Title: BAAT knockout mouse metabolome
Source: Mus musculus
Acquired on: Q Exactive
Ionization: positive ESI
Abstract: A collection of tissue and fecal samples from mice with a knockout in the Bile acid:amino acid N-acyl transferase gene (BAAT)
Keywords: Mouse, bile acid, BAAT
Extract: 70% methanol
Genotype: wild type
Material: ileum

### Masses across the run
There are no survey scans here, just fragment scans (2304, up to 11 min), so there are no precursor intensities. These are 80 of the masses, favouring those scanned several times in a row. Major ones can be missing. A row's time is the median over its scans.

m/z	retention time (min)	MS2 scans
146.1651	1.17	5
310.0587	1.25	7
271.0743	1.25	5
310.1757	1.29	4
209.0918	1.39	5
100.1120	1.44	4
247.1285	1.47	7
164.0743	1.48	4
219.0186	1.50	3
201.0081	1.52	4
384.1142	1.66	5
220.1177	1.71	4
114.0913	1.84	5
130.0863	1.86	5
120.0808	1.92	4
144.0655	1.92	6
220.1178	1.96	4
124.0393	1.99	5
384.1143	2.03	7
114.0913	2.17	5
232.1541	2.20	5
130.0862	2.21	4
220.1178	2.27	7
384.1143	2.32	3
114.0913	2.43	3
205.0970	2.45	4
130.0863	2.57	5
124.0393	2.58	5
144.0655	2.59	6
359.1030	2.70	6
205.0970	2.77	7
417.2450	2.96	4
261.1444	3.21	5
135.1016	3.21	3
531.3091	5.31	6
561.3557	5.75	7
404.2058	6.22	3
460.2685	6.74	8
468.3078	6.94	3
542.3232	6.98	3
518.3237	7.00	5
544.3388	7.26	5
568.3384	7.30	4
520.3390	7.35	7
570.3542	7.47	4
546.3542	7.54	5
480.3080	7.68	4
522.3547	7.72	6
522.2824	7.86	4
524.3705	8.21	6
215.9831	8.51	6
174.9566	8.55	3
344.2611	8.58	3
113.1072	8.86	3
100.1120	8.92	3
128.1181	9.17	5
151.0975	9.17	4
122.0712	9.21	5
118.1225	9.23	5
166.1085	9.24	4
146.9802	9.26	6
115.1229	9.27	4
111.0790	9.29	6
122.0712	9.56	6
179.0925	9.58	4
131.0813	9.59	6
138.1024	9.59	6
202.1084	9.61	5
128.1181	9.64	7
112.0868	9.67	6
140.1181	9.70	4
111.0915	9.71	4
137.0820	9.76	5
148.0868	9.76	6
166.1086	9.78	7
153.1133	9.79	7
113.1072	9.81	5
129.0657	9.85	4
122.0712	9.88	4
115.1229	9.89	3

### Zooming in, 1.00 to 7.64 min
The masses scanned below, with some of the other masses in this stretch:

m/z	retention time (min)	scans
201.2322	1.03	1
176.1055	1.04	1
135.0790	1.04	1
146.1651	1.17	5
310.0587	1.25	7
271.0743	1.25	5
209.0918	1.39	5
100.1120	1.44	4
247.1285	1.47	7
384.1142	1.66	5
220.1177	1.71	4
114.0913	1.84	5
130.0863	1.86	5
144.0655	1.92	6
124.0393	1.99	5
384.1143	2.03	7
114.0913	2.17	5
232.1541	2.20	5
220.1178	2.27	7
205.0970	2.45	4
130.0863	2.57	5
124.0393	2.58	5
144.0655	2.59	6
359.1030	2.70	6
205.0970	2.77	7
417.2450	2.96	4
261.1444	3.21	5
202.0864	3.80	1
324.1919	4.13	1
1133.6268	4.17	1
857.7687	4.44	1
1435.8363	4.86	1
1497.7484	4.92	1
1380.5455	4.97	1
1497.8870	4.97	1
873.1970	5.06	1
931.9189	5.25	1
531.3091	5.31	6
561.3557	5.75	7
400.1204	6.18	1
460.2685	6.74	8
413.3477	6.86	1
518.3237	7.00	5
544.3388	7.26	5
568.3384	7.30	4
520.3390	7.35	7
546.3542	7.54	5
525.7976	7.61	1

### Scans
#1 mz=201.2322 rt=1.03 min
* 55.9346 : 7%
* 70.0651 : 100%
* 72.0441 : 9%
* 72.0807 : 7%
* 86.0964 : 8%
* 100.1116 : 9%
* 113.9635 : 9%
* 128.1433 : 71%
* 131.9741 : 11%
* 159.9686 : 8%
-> C12H29N2+; most likely C12H28N2 as [M+H]+. No structure assigned.
Peak assignments: 70.0651 C4H8N+; 72.0807 C4H10N+; 86.0964 C5H12N+; 100.1116 C6H14N+; 128.1433 C8H18N+ (C4H11N lost)

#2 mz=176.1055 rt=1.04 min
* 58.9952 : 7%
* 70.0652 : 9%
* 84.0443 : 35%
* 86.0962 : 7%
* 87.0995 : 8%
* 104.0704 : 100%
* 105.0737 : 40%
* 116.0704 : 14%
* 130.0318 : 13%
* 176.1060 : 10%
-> Fragments with one fitting formula: 86.0962 C5H12N+, 84.0443 C4H6NO+, 70.0652 C4H8N+.

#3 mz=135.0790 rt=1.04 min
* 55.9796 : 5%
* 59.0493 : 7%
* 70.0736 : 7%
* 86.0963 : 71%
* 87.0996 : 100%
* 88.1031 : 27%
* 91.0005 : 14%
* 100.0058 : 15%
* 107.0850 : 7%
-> Fragments with one fitting formula: 107.0850 C8H11+, 86.0963 C5H12N+, 59.0493 C3H7O+.

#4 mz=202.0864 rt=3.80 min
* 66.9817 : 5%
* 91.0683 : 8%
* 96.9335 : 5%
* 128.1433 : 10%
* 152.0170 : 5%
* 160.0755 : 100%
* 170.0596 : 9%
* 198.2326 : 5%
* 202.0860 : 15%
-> Ion formula C12H12NO2+; adduct and structure open. A better scan would help confirm this.
Candidates for C12H13NO3 [M+H-H2O]+, with the chance of each: 0.16 3-hydroxy-3-(1-methylindol-3-yl)propanoic acid, Cn1cc(C(O)CC(=O)O)c2ccccc21; 0.84 something else
Peak assignments: 160.0755 C10H10NO+ (C2H2O lost); 170.0596 C11H8NO+ (CH4O lost); 202.0860 C12H12NO2+ (precursor)

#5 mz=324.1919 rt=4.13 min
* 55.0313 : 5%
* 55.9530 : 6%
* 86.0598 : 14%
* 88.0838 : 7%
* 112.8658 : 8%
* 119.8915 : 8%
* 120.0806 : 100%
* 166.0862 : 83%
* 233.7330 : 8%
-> C16H26N3O4+; most likely C16H22N2O4 as [M+NH4]+. No structure assigned. Class: Carboxylic acids and derivatives.
Candidates for C16H22N2O4 [M+NH4]+, with the chance of each: 0.21 CCOC(=O)C(Cc1ccccc1)NC(=O)C(C)NC(C)=O; 0.03 acetyl-phenylalanylvaline, CC(=O)NC(Cc1ccccc1)C(=O)NC(C(=O)O)C(C)C; 0.76 something else
Peak assignments: 86.0598 C4H8NO+; 120.0806 C8H10N+; 166.0862 C9H12NO2+

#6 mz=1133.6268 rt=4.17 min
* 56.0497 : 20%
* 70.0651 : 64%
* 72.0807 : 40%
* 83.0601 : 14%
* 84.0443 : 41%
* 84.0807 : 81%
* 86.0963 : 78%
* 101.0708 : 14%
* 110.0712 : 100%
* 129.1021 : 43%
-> Fragments with one fitting formula: 129.1021 C6H13N2O+, 110.0712 C5H8N3+, 101.0708 C4H9N2O+, 86.0963 C5H12N+, 84.0807 C5H10N+, 84.0443 C4H6NO+, 83.0601 C4H7N2+, 72.0807 C4H10N+, 70.0651 C4H8N+, 56.0497 C3H6N+.

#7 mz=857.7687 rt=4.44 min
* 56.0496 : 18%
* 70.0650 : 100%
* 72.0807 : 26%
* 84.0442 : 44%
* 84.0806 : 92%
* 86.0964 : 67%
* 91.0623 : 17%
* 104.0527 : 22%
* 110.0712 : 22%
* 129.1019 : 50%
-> Fragments with one fitting formula: 129.1019 C6H13N2O+, 110.0712 C5H8N3+, 86.0964 C5H12N+, 84.0806 C5H10N+, 84.0442 C4H6NO+, 72.0807 C4H10N+, 70.0650 C4H8N+, 56.0496 C3H6N+.

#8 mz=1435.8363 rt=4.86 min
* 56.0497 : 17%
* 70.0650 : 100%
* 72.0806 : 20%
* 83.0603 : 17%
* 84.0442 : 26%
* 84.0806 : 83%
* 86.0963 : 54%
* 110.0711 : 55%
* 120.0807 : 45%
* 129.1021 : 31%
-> Fragments with one fitting formula: 129.1021 C6H13N2O+, 120.0807 C8H10N+, 110.0711 C5H8N3+, 86.0963 C5H12N+, 84.0806 C5H10N+, 84.0442 C4H6NO+, 83.0603 C4H7N2+, 72.0806 C4H10N+, 70.0650 C4H8N+, 56.0497 C3H6N+.

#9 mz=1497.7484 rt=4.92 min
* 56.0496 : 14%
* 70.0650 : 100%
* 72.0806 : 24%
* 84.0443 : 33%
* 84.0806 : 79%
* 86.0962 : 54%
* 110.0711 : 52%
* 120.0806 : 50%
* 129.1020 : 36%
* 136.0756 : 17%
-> Fragments with one fitting formula: 136.0756 C8H10NO+, 129.1020 C6H13N2O+, 120.0806 C8H10N+, 110.0711 C5H8N3+, 86.0962 C5H12N+, 84.0806 C5H10N+, 84.0443 C4H6NO+, 72.0806 C4H10N+, 70.0650 C4H8N+, 56.0496 C3H6N+.

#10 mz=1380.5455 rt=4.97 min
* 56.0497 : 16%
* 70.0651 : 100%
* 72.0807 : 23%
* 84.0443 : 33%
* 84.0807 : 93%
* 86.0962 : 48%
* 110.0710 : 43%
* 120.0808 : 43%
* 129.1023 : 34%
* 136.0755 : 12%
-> Fragments with one fitting formula: 136.0755 C8H10NO+, 129.1023 C6H13N2O+, 120.0808 C8H10N+, 110.0710 C5H8N3+, 86.0962 C5H12N+, 84.0807 C5H10N+, 84.0443 C4H6NO+, 72.0807 C4H10N+, 70.0651 C4H8N+, 56.0497 C3H6N+.

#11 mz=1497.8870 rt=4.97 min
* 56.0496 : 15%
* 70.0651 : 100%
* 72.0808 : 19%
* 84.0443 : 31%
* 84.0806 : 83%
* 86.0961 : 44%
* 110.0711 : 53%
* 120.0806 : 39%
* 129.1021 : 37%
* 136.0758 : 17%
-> Fragments with one fitting formula: 136.0758 C8H10NO+, 129.1021 C6H13N2O+, 120.0806 C8H10N+, 110.0711 C5H8N3+, 86.0961 C5H12N+, 84.0806 C5H10N+, 84.0443 C4H6NO+, 72.0808 C4H10N+, 70.0651 C4H8N+, 56.0496 C3H6N+.

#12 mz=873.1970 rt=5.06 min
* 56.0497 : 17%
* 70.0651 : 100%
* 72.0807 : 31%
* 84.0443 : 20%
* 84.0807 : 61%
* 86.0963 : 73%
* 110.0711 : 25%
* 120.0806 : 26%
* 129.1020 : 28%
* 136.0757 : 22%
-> Fragments with one fitting formula: 136.0757 C8H10NO+, 129.1020 C6H13N2O+, 120.0806 C8H10N+, 110.0711 C5H8N3+, 86.0963 C5H12N+, 84.0807 C5H10N+, 84.0443 C4H6NO+, 72.0807 C4H10N+, 70.0651 C4H8N+, 56.0497 C3H6N+.

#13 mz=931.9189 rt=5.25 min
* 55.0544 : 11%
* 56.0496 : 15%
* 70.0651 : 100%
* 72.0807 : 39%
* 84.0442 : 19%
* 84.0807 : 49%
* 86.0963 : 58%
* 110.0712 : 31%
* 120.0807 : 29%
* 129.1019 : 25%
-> Fragments with one fitting formula: 129.1019 C6H13N2O+, 120.0807 C8H10N+, 110.0712 C5H8N3+, 86.0963 C5H12N+, 84.0807 C5H10N+, 84.0442 C4H6NO+, 72.0807 C4H10N+, 70.0651 C4H8N+, 56.0496 C3H6N+, 55.0544 C4H7+.

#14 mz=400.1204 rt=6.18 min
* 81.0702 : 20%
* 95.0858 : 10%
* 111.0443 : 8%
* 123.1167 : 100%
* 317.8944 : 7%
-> Best ion formula, uncertain: C21H22NO5S+. A better scan would help confirm this.
Peak assignments: 81.0702 C6H9+; 95.0858 C7H11+; 111.0443 C6H7O2+; 123.1167 C9H15+

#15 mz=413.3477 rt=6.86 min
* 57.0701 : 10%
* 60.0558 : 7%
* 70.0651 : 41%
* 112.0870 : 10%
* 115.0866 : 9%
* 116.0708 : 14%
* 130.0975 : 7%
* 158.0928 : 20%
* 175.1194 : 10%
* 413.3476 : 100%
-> [M+H]+ of C22H44N4O3; probably C16:0 N-Acyl Arginine, CCCCCCCCCCCCCCCC(=O)NC(CCCN=C(N)N)C(=O)O or a near isomer. Class: Carboxylic acids and derivatives.
Peak assignments: 57.0701 C4H9+; 70.0651 C4H8N+; 112.0870 C5H10N3+; 115.0866 C5H11N2O+; 116.0708 C5H10NO2+; 130.0975 C5H12N3O+; 158.0928 C6H12N3O2+; 175.1194 C6H15N4O2+; 413.3476 C22H45N4O3+ (precursor)

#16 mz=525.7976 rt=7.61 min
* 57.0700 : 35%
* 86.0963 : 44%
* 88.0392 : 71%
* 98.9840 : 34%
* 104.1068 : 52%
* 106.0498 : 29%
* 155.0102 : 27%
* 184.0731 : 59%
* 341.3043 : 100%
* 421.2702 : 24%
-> Fragments with one fitting formula: 106.0498 C3H8NO3+, 104.1068 C5H14NO+, 88.0392 C3H6NO2+, 86.0963 C5H12N+, 57.0700 C4H9+.

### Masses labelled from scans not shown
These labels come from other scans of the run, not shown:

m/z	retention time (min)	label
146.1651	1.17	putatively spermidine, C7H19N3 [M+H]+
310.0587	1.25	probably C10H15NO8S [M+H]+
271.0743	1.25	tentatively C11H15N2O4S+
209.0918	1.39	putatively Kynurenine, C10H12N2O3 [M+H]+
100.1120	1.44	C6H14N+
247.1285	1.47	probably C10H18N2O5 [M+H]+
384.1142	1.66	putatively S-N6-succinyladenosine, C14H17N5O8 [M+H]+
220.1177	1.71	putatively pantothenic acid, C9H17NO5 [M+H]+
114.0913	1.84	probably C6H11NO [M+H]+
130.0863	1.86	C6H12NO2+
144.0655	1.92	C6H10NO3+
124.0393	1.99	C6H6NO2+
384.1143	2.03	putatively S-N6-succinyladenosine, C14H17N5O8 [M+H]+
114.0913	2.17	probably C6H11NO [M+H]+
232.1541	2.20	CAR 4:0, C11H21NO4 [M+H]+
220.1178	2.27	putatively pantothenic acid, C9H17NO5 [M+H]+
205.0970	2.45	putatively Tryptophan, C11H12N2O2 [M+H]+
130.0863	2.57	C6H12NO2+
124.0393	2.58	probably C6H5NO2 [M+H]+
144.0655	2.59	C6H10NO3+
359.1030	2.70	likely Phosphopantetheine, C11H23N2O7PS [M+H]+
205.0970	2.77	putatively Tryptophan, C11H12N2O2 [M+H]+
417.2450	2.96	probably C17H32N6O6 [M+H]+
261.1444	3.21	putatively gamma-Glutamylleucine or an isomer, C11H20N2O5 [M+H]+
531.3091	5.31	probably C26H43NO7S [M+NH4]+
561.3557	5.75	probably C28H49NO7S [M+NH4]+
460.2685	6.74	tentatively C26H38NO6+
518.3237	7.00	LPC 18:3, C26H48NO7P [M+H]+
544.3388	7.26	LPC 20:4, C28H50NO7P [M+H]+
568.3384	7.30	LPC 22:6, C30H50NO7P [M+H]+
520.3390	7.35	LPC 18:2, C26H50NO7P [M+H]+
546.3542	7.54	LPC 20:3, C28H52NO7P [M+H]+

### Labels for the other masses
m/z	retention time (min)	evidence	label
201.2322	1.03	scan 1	probably C12H28N2 [M+H]+
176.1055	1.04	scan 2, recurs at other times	unknown (perhaps background, or a peak's tail)
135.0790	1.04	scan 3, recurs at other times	unknown (perhaps background, or a peak's tail)
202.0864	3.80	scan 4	probably C12H12NO2+
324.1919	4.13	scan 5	probably C16H22N2O4 [M+NH4]+
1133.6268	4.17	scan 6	unknown
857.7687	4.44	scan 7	unknown
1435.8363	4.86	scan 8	unknown
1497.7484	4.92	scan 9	unknown
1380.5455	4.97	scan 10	unknown
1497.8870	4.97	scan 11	unknown
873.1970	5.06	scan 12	unknown
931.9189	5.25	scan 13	unknown
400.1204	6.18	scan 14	tentatively C21H22NO5S+
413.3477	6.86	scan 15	likely C16:0 N-Acyl Arginine or an isomer, C22H44N4O3 [M+H]+
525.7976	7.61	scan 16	unknown